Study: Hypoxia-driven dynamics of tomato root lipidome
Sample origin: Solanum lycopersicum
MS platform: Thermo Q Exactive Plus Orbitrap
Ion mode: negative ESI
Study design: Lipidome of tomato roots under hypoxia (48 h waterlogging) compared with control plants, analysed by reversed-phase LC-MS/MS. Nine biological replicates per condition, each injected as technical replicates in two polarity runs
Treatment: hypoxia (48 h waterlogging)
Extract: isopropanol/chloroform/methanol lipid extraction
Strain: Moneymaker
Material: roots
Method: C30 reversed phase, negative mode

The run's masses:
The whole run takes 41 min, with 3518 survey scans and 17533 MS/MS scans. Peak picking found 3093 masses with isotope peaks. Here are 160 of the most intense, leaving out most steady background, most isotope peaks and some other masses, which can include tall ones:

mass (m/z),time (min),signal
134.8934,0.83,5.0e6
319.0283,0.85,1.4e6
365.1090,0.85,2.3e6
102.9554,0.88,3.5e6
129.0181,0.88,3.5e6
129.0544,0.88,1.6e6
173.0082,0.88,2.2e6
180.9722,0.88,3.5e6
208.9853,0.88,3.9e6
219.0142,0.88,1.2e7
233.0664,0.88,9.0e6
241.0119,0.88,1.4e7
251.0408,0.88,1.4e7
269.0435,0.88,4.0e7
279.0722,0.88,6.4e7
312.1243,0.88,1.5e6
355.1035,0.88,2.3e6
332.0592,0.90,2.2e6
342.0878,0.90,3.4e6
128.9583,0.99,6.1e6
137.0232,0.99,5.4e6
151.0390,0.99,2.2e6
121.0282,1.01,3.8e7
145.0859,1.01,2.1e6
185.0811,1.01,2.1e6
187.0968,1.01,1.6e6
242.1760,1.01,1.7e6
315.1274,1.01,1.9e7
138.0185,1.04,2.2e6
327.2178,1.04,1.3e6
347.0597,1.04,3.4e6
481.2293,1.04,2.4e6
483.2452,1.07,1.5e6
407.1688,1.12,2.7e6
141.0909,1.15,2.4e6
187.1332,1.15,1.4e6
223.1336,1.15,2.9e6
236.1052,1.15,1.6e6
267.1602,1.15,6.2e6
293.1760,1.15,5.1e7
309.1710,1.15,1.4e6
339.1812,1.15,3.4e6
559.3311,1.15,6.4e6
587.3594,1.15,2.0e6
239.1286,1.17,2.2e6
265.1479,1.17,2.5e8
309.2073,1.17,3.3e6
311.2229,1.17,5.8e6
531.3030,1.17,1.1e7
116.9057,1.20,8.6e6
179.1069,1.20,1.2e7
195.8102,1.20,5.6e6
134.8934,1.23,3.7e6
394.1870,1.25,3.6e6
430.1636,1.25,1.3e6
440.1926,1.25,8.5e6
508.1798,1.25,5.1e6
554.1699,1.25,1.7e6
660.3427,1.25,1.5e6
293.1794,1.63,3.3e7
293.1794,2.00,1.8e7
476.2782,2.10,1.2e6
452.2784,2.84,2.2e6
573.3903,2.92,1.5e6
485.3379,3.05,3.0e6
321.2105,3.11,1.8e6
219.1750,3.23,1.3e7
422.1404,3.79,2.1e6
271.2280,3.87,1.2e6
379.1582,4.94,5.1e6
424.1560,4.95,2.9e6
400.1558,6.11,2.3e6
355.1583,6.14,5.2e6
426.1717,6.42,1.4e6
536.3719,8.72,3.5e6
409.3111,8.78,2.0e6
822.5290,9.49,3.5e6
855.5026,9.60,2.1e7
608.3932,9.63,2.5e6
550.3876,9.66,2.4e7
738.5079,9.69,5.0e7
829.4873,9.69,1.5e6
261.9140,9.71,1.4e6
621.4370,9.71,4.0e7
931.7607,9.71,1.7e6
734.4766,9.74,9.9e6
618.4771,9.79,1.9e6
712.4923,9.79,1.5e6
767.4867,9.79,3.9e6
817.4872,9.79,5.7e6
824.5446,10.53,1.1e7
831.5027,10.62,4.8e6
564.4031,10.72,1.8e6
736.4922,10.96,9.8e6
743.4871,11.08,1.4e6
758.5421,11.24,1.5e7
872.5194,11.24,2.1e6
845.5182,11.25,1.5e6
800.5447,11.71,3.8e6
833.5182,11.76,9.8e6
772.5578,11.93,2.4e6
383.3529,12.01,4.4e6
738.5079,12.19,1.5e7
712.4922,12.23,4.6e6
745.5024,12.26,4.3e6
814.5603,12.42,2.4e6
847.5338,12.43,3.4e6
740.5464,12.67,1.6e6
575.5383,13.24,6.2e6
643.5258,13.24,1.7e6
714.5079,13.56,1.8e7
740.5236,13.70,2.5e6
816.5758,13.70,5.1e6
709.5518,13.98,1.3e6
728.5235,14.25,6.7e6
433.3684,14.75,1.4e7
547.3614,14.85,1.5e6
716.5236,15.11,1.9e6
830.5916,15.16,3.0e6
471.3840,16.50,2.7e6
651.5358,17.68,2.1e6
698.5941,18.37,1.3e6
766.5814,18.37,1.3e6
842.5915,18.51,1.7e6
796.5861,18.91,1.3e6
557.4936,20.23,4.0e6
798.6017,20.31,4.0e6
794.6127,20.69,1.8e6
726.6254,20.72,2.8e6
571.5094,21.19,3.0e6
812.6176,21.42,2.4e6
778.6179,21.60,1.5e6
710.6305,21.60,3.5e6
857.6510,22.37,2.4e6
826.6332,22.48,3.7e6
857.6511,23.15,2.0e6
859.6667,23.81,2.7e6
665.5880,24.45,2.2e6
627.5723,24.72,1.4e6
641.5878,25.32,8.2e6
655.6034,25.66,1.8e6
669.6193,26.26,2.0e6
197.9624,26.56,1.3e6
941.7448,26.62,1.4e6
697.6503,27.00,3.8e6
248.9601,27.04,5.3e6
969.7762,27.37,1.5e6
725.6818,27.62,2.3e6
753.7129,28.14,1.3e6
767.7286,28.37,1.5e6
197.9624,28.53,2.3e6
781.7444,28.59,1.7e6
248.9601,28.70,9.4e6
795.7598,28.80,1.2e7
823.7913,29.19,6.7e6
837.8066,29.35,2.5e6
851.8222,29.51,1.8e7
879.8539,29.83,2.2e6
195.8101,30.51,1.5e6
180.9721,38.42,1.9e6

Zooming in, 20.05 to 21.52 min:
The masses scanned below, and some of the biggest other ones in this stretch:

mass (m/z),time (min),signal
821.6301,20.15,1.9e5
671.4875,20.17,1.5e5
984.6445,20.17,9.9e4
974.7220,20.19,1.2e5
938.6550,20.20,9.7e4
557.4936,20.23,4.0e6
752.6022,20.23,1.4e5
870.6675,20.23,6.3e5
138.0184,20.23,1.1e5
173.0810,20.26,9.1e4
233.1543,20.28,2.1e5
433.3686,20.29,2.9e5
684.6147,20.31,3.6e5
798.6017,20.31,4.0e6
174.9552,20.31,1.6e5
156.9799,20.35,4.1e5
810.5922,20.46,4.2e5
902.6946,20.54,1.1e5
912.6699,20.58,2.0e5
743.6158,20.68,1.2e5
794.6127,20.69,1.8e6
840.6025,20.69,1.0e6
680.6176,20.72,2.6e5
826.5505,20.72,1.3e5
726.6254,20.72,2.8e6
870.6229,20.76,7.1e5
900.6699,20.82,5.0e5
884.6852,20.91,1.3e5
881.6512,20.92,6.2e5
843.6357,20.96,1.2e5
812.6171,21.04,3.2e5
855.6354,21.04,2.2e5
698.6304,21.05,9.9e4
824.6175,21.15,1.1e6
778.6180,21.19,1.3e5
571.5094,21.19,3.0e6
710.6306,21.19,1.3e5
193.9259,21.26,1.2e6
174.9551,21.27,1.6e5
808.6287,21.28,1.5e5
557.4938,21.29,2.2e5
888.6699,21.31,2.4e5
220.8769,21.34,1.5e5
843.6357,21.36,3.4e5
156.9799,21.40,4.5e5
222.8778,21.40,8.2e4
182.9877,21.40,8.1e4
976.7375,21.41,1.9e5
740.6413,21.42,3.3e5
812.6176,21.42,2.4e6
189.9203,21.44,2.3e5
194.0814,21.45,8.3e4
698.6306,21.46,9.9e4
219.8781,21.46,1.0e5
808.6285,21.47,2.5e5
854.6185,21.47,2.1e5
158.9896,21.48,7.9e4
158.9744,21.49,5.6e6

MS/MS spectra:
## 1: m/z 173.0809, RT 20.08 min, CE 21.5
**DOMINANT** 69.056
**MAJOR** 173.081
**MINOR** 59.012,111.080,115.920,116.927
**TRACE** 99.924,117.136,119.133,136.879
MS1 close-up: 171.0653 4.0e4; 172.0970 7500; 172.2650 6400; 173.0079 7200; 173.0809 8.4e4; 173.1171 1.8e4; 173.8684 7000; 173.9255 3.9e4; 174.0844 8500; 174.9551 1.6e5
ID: Reads as inorganic or metal-containing ion. This scan alone may not settle the call. Confidence 0.78.

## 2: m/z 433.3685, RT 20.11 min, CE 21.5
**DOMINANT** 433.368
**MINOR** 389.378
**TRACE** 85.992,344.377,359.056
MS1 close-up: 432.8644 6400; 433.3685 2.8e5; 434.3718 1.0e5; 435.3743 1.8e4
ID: Ion C28H49O3-, likely [M-H]- of C28H50O3; structure open. Confidence 0.73.
Peak assignments: 389.378: C27H49O- (CO2 lost) | 433.368: precursor

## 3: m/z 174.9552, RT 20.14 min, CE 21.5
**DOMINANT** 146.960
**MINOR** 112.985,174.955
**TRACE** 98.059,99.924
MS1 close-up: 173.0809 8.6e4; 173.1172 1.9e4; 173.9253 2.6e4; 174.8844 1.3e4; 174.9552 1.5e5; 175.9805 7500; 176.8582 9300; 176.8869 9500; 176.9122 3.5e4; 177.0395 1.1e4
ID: Best ion formula, uncertain: C4ClN2O4-. Confidence 0.63.
Candidates for C4HClN2O4 [M-H]-, with the chance of each: 1-chloro-1,3-diazinane-2,4,5,6-tetrone, O=C1NC(=O)N(Cl)C(=O)C1=O (0.13) | O=C1NC(=O)C(=O)N(Cl)C1=O (in silico) (0.09) | none of these (0.78)
Peak assignments: 146.960: C3ClN2O3- (CO lost) | 174.955: precursor

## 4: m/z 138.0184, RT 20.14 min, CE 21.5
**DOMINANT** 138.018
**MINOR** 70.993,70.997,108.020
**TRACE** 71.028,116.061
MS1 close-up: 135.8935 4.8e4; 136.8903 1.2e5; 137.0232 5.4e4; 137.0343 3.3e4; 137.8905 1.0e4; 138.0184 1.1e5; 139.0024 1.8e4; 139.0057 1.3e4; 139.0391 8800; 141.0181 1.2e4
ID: Reads as inorganic or metal-containing ion. This scan alone may not settle the call. Confidence 0.78.

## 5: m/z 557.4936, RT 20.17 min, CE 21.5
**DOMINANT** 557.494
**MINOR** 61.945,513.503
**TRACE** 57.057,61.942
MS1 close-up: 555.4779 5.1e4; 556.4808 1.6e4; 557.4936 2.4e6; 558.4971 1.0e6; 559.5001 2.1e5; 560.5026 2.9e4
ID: Ion C37H65O3-, likely [M-H]- of C37H66O3; structure open. Confidence 0.85.
Peak assignments: 513.503: C36H65O- (CO2 lost) | 557.494: precursor

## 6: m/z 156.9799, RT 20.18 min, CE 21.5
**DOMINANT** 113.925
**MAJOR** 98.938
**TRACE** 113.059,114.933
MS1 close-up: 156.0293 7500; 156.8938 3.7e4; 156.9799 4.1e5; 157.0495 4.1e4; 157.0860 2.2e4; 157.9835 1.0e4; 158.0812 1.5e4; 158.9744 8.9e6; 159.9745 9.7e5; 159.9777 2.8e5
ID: Reads as inorganic or metal-containing ion. Confidence 0.80.

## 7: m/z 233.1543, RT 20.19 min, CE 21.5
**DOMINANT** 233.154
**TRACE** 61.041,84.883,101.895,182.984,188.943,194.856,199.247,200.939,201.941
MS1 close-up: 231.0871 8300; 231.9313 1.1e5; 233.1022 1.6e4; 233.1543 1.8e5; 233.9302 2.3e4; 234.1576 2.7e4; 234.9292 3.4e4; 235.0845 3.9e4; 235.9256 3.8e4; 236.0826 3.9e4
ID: Reads as inorganic or metal-containing ion. This scan alone may not settle the call. Confidence 0.78.

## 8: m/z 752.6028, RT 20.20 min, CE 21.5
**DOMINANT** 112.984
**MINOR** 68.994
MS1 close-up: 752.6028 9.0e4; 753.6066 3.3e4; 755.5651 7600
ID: Best ion formula, uncertain: C42H83NNaO8-. Another ion of the same compound would help confirm this.

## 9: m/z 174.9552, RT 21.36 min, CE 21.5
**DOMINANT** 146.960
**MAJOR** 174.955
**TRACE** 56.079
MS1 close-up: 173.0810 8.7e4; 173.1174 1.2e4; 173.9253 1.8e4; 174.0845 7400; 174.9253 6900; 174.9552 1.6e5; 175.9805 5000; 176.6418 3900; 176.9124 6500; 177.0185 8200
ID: Reads as inorganic or metal-containing ion. This scan alone may not settle the call. Confidence 0.78.

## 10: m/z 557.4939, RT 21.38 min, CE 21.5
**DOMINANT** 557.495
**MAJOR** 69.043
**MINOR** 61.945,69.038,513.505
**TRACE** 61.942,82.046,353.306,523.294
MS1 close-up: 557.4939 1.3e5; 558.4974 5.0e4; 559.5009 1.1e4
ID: Best ion formula, uncertain: C37H65O3-. This scan alone may not settle the call.

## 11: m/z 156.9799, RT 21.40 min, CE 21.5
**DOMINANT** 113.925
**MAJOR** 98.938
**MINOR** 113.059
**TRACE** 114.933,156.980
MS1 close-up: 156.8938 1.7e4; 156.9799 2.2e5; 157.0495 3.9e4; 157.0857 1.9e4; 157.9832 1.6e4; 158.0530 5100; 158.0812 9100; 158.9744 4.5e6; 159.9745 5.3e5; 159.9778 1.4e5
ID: Reads as inorganic or metal-containing ion. Confidence 0.80.

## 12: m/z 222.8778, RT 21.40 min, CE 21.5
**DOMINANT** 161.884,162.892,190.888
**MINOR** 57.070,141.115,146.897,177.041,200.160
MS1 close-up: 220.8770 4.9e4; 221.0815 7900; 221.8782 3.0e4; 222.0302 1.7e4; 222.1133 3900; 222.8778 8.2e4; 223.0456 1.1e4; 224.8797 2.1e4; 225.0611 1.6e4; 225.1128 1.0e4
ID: Reads as inorganic or metal-containing ion. Confidence 0.80.

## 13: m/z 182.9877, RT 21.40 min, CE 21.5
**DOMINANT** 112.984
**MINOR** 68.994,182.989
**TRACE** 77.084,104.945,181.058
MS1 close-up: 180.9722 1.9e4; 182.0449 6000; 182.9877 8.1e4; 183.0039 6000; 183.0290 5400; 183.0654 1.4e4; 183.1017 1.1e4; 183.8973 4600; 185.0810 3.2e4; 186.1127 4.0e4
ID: Reads as inorganic or metal-containing ion. Confidence 0.65.

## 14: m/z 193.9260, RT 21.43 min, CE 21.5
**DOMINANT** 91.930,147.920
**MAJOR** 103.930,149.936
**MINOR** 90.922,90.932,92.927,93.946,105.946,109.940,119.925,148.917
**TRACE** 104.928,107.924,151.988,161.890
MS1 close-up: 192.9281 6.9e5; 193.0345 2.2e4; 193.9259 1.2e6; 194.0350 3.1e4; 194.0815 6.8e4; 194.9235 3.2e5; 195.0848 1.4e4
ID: Reads as inorganic or metal-containing ion. Confidence 0.80.

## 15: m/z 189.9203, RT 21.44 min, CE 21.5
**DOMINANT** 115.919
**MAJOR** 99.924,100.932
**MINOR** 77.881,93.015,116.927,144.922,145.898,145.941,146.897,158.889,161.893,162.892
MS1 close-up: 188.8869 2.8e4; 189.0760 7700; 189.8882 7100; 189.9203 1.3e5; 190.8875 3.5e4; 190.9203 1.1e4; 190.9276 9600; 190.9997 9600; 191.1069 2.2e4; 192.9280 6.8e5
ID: Reads as inorganic or metal-containing ion. Confidence 0.80.

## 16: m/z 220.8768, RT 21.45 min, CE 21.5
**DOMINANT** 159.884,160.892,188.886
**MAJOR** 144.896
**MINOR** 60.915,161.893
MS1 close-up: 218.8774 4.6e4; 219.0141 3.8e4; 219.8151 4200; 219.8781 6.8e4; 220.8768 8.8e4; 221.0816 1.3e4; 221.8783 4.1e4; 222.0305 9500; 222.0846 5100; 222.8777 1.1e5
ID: Reads as inorganic or metal-containing ion. Confidence 0.80.

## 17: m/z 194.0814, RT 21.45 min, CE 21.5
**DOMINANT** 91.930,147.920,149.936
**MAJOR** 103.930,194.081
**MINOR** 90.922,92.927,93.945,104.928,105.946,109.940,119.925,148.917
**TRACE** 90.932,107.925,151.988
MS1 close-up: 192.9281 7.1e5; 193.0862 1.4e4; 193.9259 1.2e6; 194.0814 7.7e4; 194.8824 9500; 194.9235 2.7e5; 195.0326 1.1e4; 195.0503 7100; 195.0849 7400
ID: Reads as inorganic or metal-containing ion. Confidence 0.80. The spectrum may be mixed.

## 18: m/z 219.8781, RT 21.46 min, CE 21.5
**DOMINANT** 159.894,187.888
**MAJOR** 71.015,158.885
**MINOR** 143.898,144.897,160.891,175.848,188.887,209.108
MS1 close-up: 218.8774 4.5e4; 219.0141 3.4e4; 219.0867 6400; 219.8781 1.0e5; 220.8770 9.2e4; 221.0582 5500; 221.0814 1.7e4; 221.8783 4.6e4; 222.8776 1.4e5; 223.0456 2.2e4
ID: Reads as inorganic or metal-containing ion. Confidence 0.80.

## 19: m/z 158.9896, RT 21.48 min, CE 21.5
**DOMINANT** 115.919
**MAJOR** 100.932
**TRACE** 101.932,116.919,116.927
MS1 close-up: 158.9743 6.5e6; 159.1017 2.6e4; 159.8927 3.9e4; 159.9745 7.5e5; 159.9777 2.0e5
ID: Reads as inorganic or metal-containing ion. Confidence 0.80. The spectrum may be mixed.

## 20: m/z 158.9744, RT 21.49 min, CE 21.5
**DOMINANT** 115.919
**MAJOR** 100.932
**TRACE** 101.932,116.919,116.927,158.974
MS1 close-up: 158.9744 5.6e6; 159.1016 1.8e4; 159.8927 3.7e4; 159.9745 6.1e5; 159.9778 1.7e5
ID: Reads as inorganic or metal-containing ion. Confidence 0.80.

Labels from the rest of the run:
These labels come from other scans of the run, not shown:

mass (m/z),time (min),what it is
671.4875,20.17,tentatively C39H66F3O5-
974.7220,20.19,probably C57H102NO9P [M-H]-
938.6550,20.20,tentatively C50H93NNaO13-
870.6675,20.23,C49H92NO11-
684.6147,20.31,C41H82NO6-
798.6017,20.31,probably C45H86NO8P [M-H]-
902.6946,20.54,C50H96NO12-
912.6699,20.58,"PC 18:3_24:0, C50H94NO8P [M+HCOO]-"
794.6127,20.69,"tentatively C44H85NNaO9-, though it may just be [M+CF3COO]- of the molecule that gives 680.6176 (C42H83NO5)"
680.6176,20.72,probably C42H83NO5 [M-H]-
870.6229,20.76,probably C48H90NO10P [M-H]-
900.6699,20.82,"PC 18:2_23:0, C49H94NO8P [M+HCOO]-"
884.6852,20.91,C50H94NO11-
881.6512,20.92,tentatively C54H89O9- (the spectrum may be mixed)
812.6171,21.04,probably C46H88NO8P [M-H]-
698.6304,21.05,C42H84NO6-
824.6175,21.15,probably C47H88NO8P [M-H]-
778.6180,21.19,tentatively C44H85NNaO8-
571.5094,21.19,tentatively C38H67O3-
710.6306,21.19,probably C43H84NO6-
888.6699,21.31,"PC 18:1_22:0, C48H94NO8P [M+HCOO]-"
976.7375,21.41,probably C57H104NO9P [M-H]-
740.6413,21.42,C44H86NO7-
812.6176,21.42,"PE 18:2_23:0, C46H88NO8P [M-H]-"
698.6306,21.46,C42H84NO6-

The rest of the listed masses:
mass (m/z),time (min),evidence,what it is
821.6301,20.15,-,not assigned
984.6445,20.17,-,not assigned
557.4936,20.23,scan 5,probably C37H66O3 [M-H]-
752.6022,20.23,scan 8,tentatively C42H83NNaO8-
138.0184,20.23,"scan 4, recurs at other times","probably an inorganic or metal-containing ion (perhaps background, or a peak's tail)"
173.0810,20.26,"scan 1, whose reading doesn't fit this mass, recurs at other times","not assigned (perhaps background, or a peak's tail)"
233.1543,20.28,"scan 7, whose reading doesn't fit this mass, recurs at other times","not assigned (perhaps background, or a peak's tail)"
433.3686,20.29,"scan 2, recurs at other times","probably C28H50O3 [M-H]- (perhaps background, or a peak's tail)"
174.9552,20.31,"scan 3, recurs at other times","tentatively C4ClN2O4- (perhaps background, or a peak's tail)"
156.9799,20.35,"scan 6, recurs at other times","probably an inorganic or metal-containing ion (perhaps background, or a peak's tail)"
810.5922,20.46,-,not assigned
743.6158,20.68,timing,probably [M+NO3]- of the molecule that gives 680.6176 (C42H83NO5)
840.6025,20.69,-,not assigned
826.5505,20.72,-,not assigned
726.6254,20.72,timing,probably [M+HCOO]- of the molecule that gives 680.6176 (C42H83NO5)
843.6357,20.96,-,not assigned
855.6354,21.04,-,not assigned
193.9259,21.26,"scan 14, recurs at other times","probably an inorganic or metal-containing ion (perhaps background, or a peak's tail)"
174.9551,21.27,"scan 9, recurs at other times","probably an inorganic or metal-containing ion (perhaps background, or a peak's tail)"
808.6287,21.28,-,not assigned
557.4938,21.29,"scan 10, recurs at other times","tentatively C37H65O3- (perhaps background, or a peak's tail)"
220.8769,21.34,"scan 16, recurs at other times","probably an inorganic or metal-containing ion (perhaps background, or a peak's tail)"
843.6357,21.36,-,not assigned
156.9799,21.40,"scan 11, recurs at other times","probably an inorganic or metal-containing ion (perhaps background, or a peak's tail)"
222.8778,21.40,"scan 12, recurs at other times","probably an inorganic or metal-containing ion (perhaps background, or a peak's tail)"
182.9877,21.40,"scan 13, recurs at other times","probably an inorganic or metal-containing ion (perhaps background, or a peak's tail)"
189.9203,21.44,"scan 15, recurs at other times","probably an inorganic or metal-containing ion (perhaps background, or a peak's tail)"
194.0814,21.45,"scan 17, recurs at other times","probably an inorganic or metal-containing ion (perhaps background, or a peak's tail)"
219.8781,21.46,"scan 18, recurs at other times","probably an inorganic or metal-containing ion (perhaps background, or a peak's tail)"
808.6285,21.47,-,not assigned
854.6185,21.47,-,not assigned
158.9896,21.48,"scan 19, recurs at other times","probably an inorganic or metal-containing ion (perhaps background, or a peak's tail)"
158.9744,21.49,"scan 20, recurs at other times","probably an inorganic or metal-containing ion (perhaps background, or a peak's tail)"

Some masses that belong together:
- At 20.72 min, 3 masses probably come from one molecule, C42H83NO5: 680.6176 [M-H]-, 726.6254 [M+HCOO]- and 743.6158 [M+NO3]-.